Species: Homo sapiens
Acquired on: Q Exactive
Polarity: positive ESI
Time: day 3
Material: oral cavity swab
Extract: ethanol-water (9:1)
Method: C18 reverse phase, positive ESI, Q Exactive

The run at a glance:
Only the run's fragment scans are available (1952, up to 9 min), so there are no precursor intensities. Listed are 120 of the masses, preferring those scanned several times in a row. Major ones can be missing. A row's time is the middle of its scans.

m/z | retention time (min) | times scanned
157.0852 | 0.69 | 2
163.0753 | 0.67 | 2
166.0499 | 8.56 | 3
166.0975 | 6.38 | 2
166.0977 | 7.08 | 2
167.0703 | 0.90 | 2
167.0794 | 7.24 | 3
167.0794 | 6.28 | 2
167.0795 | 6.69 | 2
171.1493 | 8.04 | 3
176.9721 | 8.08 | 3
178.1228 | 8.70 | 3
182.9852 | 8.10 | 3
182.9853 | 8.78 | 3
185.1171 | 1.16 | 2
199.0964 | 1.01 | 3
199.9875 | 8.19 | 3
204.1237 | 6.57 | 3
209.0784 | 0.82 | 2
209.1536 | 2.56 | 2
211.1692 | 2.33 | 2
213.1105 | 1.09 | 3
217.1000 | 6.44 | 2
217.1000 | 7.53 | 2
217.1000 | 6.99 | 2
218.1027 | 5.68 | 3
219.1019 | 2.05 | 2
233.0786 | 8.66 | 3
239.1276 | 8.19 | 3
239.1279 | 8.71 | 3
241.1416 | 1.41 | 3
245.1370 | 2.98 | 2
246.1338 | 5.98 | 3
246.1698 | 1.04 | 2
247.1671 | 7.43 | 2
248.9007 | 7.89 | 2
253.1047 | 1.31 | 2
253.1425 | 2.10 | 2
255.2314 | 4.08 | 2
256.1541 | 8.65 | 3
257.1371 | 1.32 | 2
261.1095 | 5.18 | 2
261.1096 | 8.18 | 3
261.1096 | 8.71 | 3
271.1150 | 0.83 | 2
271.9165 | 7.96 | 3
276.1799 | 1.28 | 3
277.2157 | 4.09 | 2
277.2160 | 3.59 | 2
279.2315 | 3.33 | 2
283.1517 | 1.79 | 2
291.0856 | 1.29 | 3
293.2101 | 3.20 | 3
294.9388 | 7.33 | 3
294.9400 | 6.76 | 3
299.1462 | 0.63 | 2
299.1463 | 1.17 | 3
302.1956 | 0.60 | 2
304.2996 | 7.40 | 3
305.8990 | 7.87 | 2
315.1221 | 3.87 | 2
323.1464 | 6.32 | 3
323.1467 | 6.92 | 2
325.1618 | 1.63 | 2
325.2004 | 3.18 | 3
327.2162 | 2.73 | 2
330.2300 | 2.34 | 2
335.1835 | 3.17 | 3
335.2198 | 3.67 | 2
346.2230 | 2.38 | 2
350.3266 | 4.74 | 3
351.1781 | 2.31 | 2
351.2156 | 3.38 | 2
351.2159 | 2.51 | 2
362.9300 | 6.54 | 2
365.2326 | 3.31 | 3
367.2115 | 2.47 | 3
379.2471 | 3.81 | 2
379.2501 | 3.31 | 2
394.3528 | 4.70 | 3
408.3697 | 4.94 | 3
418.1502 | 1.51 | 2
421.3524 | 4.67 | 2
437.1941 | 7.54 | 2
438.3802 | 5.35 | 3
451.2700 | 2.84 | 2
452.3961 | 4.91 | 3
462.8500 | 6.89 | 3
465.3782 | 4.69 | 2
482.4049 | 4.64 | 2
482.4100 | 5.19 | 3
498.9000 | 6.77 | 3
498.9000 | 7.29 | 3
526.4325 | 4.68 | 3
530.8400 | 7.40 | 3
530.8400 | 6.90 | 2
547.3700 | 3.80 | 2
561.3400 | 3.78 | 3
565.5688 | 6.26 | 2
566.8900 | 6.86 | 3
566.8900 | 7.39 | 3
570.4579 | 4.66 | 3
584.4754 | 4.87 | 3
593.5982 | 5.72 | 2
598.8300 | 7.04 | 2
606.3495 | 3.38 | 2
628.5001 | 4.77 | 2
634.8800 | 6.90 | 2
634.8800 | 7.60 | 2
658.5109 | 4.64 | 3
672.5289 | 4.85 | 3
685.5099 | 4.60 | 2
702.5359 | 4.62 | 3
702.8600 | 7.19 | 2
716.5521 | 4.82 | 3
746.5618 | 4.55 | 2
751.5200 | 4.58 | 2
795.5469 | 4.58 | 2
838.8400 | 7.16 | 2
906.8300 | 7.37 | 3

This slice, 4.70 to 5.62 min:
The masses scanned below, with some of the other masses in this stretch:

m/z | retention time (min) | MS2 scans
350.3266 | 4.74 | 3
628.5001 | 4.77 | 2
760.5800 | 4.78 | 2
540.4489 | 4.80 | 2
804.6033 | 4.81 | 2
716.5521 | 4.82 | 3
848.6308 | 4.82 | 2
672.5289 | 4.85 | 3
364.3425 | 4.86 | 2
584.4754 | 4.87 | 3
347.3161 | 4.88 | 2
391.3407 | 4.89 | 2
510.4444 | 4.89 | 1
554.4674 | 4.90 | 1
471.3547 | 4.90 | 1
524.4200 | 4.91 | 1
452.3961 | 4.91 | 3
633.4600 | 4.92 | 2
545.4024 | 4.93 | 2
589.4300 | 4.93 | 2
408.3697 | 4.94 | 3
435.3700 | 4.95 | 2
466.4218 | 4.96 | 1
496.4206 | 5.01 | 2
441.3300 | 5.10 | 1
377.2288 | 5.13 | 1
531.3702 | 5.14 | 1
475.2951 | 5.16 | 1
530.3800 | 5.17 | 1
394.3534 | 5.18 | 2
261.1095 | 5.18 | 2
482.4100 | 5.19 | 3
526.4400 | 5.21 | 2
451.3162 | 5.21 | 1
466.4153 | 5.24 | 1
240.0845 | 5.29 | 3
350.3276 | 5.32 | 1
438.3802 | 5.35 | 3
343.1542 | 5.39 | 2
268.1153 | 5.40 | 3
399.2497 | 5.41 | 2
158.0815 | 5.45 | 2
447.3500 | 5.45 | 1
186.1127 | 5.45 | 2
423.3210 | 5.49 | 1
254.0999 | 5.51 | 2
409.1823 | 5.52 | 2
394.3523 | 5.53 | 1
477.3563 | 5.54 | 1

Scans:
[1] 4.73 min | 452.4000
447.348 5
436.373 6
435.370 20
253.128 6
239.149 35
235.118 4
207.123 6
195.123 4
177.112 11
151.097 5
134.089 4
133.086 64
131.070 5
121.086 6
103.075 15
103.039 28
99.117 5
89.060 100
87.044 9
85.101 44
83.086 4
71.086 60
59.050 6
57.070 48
Fragments with one fitting formula: 133.086 C6H13O3+, 131.070 C6H11O3+, 121.086 C5H13O3+, 103.075 C5H11O2+, 103.039 C4H7O3+, 99.117 C7H15+, 89.060 C4H9O2+, 87.044 C4H7O2+, 85.101 C6H13+, 71.086 C5H11+, 59.050 C3H7O+, 57.070 C4H9+. Often a marker: 133.086 (polyethylene glycol unit), 89.060 (polyethylene glycol unit); isomers are possible. No confident formula. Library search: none.

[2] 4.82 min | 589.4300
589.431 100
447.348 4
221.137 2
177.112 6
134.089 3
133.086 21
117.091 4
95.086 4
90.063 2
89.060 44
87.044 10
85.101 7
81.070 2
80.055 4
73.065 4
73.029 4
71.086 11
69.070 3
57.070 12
Ion formula probably C30H62NaO9+. Another ion of the same compound would help confirm this.
Peaks:
- 57.070 C4H9+
- 69.070 C5H9+
- 71.086 C5H11+
- 73.029 C3H5O2+
- 73.065 C4H9O+
- 81.070 C6H9+
- 85.101 C6H13+
- 87.044 C4H7O2+
- 89.060 C4H9O2+
- 95.086 C7H11+
- 117.091 C6H13O2+
- 133.086 C6H13O3+
- 177.112 C8H17O4+
- 447.348 C28H47O4+
- 589.431 C30H62NaO9+ (precursor)

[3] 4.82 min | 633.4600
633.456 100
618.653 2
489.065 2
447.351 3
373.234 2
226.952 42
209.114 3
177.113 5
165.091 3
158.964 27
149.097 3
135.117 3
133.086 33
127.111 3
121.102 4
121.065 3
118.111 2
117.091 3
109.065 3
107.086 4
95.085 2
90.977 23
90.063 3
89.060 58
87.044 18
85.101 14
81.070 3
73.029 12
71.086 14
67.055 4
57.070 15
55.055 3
Fragments with one fitting formula: 135.117 C10H15+, 133.086 C6H13O3+, 121.102 C9H13+, 107.086 C8H11+, 89.060 C4H9O2+, 87.044 C4H7O2+, 85.101 C6H13+, 81.070 C6H9+, 73.029 C3H5O2+, 71.086 C5H11+, 67.055 C5H7+, 57.070 C4H9+, 55.055 C4H7+. Often a marker: 133.086 (polyethylene glycol unit), 89.060 (polyethylene glycol unit); isomers are possible. No confident formula. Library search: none.

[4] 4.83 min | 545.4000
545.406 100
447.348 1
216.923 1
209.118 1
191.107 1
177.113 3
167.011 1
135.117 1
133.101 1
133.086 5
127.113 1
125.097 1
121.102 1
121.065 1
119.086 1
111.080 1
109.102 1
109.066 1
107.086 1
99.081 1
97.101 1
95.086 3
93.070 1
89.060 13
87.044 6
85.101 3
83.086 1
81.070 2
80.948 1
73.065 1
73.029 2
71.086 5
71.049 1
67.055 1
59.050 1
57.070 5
Fragments with one fitting formula: 135.117 C10H15+, 133.101 C10H13+, 125.097 C8H13O+, 121.102 C9H13+, 119.086 C9H11+, 109.102 C8H13+, 109.066 C7H9O+, 107.086 C8H11+, 99.081 C6H11O+, 97.101 C7H13+, 95.086 C7H11+, 93.070 C7H9+, 89.060 C4H9O2+, 87.044 C4H7O2+, 85.101 C6H13+, 83.086 C6H11+, 81.070 C6H9+, 73.065 C4H9O+, 73.029 C3H5O2+, 71.086 C5H11+, 71.049 C4H7O+, 67.055 C5H7+, 59.050 C3H7O+, 57.070 C4H9+. Often a marker: 89.060 (polyethylene glycol unit); isomers are possible. No confident formula. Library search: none.

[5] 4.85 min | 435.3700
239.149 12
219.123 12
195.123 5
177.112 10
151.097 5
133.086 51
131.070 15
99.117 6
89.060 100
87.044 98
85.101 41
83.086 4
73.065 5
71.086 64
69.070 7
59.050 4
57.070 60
[M+H]+ of C24H50O6; a weak lead is CCCCCCCCCCCCCCOCCOCCOCCOCCOCCO or something close to it. Class: Organooxygen compounds.
Peaks:
- 57.070 C4H9+
- 59.050 C3H7O+
- 69.070 C5H9+
- 71.086 C5H11+
- 73.065 C4H9O+
- 83.086 C6H11+
- 85.101 C6H13+
- 87.044 C4H7O2+
- 99.117 C7H15+
- 131.070 C6H11O3+
- 151.097 C6H15O4+
- 195.123 C8H19O5+
- 219.123 C10H19O5+
- 239.149 C10H23O6+ (loss of C14H28)

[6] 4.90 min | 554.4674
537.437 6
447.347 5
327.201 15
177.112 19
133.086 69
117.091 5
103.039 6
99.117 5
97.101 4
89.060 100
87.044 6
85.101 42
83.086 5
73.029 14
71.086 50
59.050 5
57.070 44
Fragments with one fitting formula: 133.086 C6H13O3+, 103.039 C4H7O3+, 89.060 C4H9O2+, 87.044 C4H7O2+, 85.101 C6H13+, 73.029 C3H5O2+, 71.086 C5H11+, 57.070 C4H9+. Often a marker: 133.086 (polyethylene glycol unit), 89.060 (polyethylene glycol unit); isomers are possible. No confident formula. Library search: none.

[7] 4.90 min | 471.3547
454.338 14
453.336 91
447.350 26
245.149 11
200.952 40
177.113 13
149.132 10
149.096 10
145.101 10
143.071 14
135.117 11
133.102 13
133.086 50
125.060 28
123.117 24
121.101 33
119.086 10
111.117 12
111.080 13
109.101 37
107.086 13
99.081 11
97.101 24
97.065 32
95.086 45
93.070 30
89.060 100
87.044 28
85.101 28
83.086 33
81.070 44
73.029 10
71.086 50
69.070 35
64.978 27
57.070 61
Fragments with one fitting formula: 149.132 C11H17+, 145.101 C11H13+, 143.071 C7H11O3+, 135.117 C10H15+, 133.102 C10H13+, 133.086 C6H13O3+, 123.117 C9H15+, 121.101 C9H13+, 119.086 C9H11+, 111.117 C8H15+, 109.101 C8H13+, 107.086 C8H11+, 99.081 C6H11O+, 97.101 C7H13+, 97.065 C6H9O+, 95.086 C7H11+, 93.070 C7H9+, 89.060 C4H9O2+, 87.044 C4H7O2+, 85.101 C6H13+, 83.086 C6H11+, 81.070 C6H9+, 73.029 C3H5O2+, 71.086 C5H11+, 69.070 C5H9+, 57.070 C4H9+. Often a marker: 133.086 (polyethylene glycol unit), 89.060 (polyethylene glycol unit); isomers are possible. No confident formula. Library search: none.

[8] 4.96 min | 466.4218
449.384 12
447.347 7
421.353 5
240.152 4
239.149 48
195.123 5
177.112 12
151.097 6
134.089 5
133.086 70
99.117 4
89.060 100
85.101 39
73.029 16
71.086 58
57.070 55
Fragments with one fitting formula: 133.086 C6H13O3+, 89.060 C4H9O2+, 85.101 C6H13+, 73.029 C3H5O2+, 71.086 C5H11+, 57.070 C4H9+. Often a marker: 133.086 (polyethylene glycol unit), 89.060 (polyethylene glycol unit); isomers are possible. No confident formula. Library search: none.

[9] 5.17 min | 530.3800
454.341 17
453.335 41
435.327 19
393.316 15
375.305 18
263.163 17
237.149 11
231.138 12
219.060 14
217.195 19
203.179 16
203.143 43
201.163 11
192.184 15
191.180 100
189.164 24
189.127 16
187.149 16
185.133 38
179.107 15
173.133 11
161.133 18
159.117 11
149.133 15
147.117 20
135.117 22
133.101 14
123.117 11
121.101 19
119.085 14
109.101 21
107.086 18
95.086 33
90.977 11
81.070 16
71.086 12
C32H52NO5+; most likely C32H48O5 as [M+NH4]+. No structure assigned.
Peaks:
- 71.086 C5H11+
- 81.070 C6H9+
- 95.086 C7H11+
- 107.086 C8H11+
- 109.101 C8H13+
- 119.085 C9H11+
- 121.101 C9H13+
- 123.117 C9H15+
- 133.101 C10H13+
- 135.117 C10H15+
- 147.117 C11H15+
- 149.133 C11H17+
- 159.117 C12H15+
- 161.133 C12H17+
- 173.133 C13H17+
- 179.107 C11H15O2+
- 185.133 C14H17+
- 187.149 C14H19+
- 189.127 C13H17O+
- 189.164 C14H21+
- 191.180 C14H23+
- 201.163 C15H21+
- 203.143 C14H19O+
- 203.179 C15H23+
- 217.195 C16H25+
- 231.138 C15H19O2+
- 237.149 C14H21O3+
- 263.163 C16H23O3+
- 393.316 C28H41O+ (loss of C4H11NO4)
- 435.327 C30H43O2+
- 453.335 C30H45O3+ (loss of C2H7NO2)

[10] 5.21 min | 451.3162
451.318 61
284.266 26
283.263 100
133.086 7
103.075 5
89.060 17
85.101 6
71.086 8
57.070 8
Fragments with one fitting formula: 133.086 C6H13O3+, 89.060 C4H9O2+, 85.101 C6H13+, 71.086 C5H11+, 57.070 C4H9+. Often a marker: 89.060 (polyethylene glycol unit); isomers are possible. No confident formula. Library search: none.

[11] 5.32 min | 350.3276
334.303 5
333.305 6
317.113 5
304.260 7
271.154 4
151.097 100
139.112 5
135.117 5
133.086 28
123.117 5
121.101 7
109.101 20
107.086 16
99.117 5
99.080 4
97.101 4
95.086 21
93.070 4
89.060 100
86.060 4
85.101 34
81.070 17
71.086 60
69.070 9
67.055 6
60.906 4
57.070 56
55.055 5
[M+NH4]+ of C19H40O4; a weak lead is 2-[2-(2-tridecoxyethoxy)ethoxy]ethanol, CCCCCCCCCCCCCOCCOCCOCCO or something close to it. Class: Organooxygen compounds.
Peaks:
- 55.055 C4H7+
- 57.070 C4H9+
- 67.055 C5H7+
- 69.070 C5H9+
- 71.086 C5H11+
- 81.070 C6H9+
- 85.101 C6H13+
- 93.070 C7H9+
- 95.086 C7H11+
- 97.101 C7H13+
- 99.080 C6H11O+
- 99.117 C7H15+
- 107.086 C8H11+
- 109.101 C8H13+
- 121.101 C9H13+
- 123.117 C9H15+
- 135.117 C10H15+
- 139.112 C9H15O+
- 151.097 C6H15O4+ (loss of C13H29N)

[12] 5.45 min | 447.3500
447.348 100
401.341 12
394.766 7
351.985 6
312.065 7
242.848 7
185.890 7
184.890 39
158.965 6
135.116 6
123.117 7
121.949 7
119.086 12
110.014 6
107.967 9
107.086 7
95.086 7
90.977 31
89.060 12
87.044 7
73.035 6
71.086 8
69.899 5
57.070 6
Fragments with one fitting formula: 135.116 C10H15+, 123.117 C9H15+, 119.086 C9H11+, 107.086 C8H11+, 95.086 C7H11+, 89.060 C4H9O2+, 87.044 C4H7O2+, 71.086 C5H11+, 57.070 C4H9+. Often a marker: 89.060 (polyethylene glycol unit); isomers are possible. No confident formula. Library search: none.

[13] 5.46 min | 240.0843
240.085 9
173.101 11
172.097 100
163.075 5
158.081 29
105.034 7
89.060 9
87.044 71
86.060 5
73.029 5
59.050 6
C9H15NNaO5+; most likely C9H15NO5 as [M+Na]+. No structure assigned. Another ion of the same compound would help confirm this.
Peaks:
- 59.050 C3H7O+ (loss of C6H8NNaO4)
- 73.029 C3H5O2+ (loss of C6H10NNaO3)
- 86.060 C4H8NO+ (loss of C5H7NaO4)
- 87.044 C4H7O2+ (loss of C5H8NNaO3)
- 89.060 C4H9O2+ (loss of C5H6NNaO3)
- 105.034 C7H5O+
- 158.081 C7H12NO3+ (loss of C2H3NaO2)
- 172.097 C8H14NO3+ (loss of CHNaO2)
- 240.085 C9H15NNaO5+ (precursor)

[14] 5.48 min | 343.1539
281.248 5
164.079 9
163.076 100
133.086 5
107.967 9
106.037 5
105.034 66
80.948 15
Tentatively Di(propylene glycol) dibenzoate, CC(COCC(C)OC(=O)c1ccccc1)OC(=O)c1ccccc1 (C20H22O5, [M+H]+). Class: Benzene and substituted derivatives.
Candidates for C20H22O5 [M+H]+, with the chance of each:
- Di(propylene glycol) dibenzoate, CC(COCC(C)OC(=O)c1ccccc1)OC(=O)c1ccccc1 (0.59)
- 2-(2-benzoyloxypropoxy)propyl benzoate, CC(COC(=O)c1ccccc1)OCC(C)OC(=O)c1ccccc1 (0.11)
- 3-(3-benzoyloxypropoxy)propyl benzoate, O=C(OCCCOCCCOC(=O)c1ccccc1)c1ccccc1 (0.10)
- 2-(1-benzoyloxypropan-2-yloxy)propyl benzoate, CC(COC(=O)c1ccccc1)OC(C)COC(=O)c1ccccc1 (0.09)
- other (0.11)
Peaks:
- 105.034 C7H5O+
- 163.076 C10H11O2+ (loss of C10H12O3)

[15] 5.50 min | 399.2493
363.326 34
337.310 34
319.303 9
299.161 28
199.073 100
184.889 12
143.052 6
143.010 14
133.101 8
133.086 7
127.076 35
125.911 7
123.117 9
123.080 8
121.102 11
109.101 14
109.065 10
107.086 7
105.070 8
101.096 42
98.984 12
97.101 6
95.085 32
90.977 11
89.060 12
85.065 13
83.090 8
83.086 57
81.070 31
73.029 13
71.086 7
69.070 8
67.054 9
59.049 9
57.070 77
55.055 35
Likely Tri(butoxyethyl)phosphate, CCCCOCCOP(=O)(OCCOCCCC)OCCOCCCC (C18H39O7P, [M+H]+).
Candidates for C18H39O7P [M+H]+, with the chance of each:
- Tri(butoxyethyl)phosphate, CCCCOCCOP(=O)(OCCOCCCC)OCCOCCCC (0.83)
- other (0.17)
Peaks:
- 55.055 C4H7+
- 57.070 C4H9+
- 59.049 C3H7O+
- 67.054 C5H7+
- 69.070 C5H9+
- 71.086 C5H11+
- 73.029 C3H5O2+
- 81.070 C6H9+
- 83.086 C6H11+
- 85.065 C5H9O+
- 89.060 C4H9O2+
- 95.085 C7H11+
- 97.101 C7H13+
- 98.984 H4O4P+
- 101.096 C6H13O+
- 105.070 C8H9+
- 107.086 C8H11+
- 109.065 C7H9O+
- 109.101 C8H13+
- 121.102 C9H13+
- 123.117 C9H15+
- 127.076 C7H11O2+
- 133.086 C6H13O3+
- 133.101 C10H13+
- 143.010 C2H8O5P+
- 199.073 C6H16O5P+
- 299.161 C12H28O6P+ (loss of C6H12O)

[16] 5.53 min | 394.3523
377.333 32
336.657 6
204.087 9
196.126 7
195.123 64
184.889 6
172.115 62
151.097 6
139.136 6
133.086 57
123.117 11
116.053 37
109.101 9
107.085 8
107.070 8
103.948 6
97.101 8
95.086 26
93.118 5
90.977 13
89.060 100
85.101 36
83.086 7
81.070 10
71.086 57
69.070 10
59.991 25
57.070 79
Ion formula probably C21H48NO5+. A better scan would help confirm this.
Candidates for C21H44O5 [M+NH4]+, with the chance of each:
- 2-[2-[2-(2-tridecoxyethoxy)ethoxy]ethoxy]ethanol, CCCCCCCCCCCCCOCCOCCOCCOCCO (0.21)
- other (0.79)
Peaks:
- 57.070 C4H9+
- 69.070 C5H9+
- 71.086 C5H11+
- 81.070 C6H9+
- 83.086 C6H11+
- 85.101 C6H13+
- 95.086 C7H11+
- 97.101 C7H13+
- 107.070 C4H11O3+
- 107.085 C8H11+
- 109.101 C8H13+
- 123.117 C9H15+
- 151.097 C6H15O4+
- 195.123 C8H19O5+ (loss of C13H29N)

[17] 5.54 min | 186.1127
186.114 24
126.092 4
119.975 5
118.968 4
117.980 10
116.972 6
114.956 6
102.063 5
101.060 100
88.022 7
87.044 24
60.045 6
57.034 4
Ion formula probably C9H16NO3+.
Peaks:
- 57.034 C3H5O+ (loss of C6H11NO2)
- 60.045 C2H6NO+ (loss of C7H10O2)
- 87.044 C4H7O2+ (loss of C5H9NO)
- 101.060 C5H9O2+ (loss of C4H7NO)
- 126.092 C7H12NO+ (loss of C2H4O2)
- 186.114 C9H16NO3+ (precursor)

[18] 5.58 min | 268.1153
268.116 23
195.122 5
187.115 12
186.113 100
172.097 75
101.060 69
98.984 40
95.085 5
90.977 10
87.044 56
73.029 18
C11H19NNaO5+; most likely C11H19NO5 as [M+Na]+. No structure assigned. Class: Carboxylic acids and derivatives. Another ion of the same compound would help confirm this.
Peaks:
- 73.029 C3H5O2+ (loss of C8H14NNaO3)
- 87.044 C4H7O2+ (loss of C7H12NNaO3)
- 95.085 C7H11+ (loss of C4H8NNaO5)
- 101.060 C5H9O2+ (loss of C6H10NNaO3)
- 172.097 C8H14NO3+ (loss of C3H5NaO2)
- 186.113 C9H16NO3+ (loss of C2H3NaO2)
- 268.116 C11H19NNaO5+ (precursor)

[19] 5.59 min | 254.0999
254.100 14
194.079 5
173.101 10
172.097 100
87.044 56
Tentatively 2-[acetyl(2-acetyloxyethyl)amino]ethyl acetate, CC(=O)OCCN(CCOC(C)=O)C(C)=O (C10H17NO5, [M+Na]+). Class: Carboxylic acids and derivatives.
Candidates for C10H17NO5 [M+Na]+, with the chance of each:
- 2-[acetyl(2-acetyloxyethyl)amino]ethyl acetate, CC(=O)OCCN(CCOC(C)=O)C(C)=O (0.65)
- other (0.35)
Peaks:
- 87.044 C4H7O2+ (loss of C6H10NNaO3)
- 172.097 C8H14NO3+ (loss of C2H3NaO2)
- 194.079 C8H13NNaO3+ (loss of C2H4O2)
- 254.100 C10H17NNaO5+ (precursor)

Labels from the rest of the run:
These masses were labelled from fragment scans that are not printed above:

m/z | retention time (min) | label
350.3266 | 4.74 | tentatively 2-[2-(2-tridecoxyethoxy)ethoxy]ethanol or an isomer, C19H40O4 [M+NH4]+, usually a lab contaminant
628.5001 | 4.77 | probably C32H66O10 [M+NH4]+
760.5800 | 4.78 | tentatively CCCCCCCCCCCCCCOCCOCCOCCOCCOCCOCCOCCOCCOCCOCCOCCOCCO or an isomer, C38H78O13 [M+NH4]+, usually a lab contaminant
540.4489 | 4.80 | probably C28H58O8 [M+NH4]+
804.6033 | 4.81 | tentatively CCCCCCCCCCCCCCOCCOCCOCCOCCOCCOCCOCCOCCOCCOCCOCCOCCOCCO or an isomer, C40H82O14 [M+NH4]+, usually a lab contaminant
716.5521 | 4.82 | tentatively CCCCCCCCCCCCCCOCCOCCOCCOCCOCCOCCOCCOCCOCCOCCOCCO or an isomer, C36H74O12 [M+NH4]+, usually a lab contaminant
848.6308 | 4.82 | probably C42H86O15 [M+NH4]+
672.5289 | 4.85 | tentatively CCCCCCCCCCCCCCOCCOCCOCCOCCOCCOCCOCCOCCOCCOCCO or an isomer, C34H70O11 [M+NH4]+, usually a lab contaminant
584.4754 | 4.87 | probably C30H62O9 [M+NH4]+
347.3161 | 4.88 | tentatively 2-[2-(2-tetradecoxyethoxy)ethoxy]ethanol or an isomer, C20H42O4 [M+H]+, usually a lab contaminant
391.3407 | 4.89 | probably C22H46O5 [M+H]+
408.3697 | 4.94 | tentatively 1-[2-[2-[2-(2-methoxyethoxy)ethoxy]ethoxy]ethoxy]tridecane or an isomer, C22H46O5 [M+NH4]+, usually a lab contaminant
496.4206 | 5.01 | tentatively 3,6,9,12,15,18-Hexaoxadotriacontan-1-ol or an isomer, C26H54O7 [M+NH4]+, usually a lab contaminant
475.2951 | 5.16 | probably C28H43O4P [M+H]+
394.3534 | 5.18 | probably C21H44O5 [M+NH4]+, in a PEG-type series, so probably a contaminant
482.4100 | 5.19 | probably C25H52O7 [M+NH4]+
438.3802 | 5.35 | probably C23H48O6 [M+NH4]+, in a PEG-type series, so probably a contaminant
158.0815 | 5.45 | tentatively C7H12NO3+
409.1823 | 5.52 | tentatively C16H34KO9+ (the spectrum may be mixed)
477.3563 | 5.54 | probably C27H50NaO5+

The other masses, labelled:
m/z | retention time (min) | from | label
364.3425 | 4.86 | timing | probably [M+NH4]+ of the molecule that gives 347.3161 (tentatively 2-[2-(2-tetradecoxyethoxy)ethoxy]ethanol or an isomer), usually a lab contaminant
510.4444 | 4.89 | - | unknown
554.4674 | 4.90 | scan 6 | unknown
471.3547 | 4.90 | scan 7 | unknown
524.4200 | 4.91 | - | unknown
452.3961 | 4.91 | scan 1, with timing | probably [M+NH4]+ of the molecule that gives 435.3700 (tentatively CCCCCCCCCCCCCCOCCOCCOCCOCCOCCO or an isomer), usually a lab contaminant
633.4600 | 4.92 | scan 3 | unknown
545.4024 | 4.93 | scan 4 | unknown
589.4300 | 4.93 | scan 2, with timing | probably [M+Na]+ of the molecule that gives 584.4754 (C30H62O9)
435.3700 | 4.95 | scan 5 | tentatively CCCCCCCCCCCCCCOCCOCCOCCOCCOCCO or an isomer, C24H50O6 [M+H]+, usually a lab contaminant
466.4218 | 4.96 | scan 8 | unknown
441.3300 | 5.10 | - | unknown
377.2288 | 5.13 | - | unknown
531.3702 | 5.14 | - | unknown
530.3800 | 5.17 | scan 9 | probably C32H48O5 [M+NH4]+
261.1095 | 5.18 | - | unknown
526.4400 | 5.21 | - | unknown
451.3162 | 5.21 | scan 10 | unknown
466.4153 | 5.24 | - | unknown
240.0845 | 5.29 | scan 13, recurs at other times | probably C9H15NO5 [M+Na]+ (perhaps background, or a peak's tail)
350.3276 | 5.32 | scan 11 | tentatively 2-[2-(2-tridecoxyethoxy)ethoxy]ethanol or an isomer, C19H40O4 [M+NH4]+, usually a lab contaminant
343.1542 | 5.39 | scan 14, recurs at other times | tentatively Di(propylene glycol) dibenzoate, C20H22O5 [M+H]+, usually a lab contaminant (perhaps background, or a peak's tail)
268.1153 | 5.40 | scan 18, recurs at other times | probably C11H19NO5 [M+Na]+ (perhaps background, or a peak's tail)
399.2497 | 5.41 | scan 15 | likely Tri(butoxyethyl)phosphate, C18H39O7P [M+H]+, usually a lab contaminant
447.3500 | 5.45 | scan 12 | unknown
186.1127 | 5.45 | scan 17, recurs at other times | tentatively C9H16NO3+ (perhaps background, or a peak's tail)
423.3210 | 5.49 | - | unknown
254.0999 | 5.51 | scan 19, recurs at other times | tentatively 2-[acetyl(2-acetyloxyethyl)amino]ethyl acetate, C10H17NO5 [M+Na]+, usually a lab contaminant (perhaps background, or a peak's tail)
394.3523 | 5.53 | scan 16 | tentatively C21H48NO5+

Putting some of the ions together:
- At 4.87 min, 2 masses probably come from one molecule, C30H62O9: 584.4754 [M+NH4]+ and 589.4300 [M+Na]+.
- At 4.88 min, 2 masses probably come from one molecule, tentatively 2-[2-(2-tetradecoxyethoxy)ethoxy]ethanol or an isomer (C20H42O4), usually a lab contaminant: 347.3161 [M+H]+ and 364.3425 [M+NH4]+.
- At 4.95 min, 2 masses probably come from one molecule, tentatively CCCCCCCCCCCCCCOCCOCCOCCOCCOCCO or an isomer (C24H50O6), usually a lab contaminant: 435.3700 [M+H]+ and 452.3961 [M+NH4]+.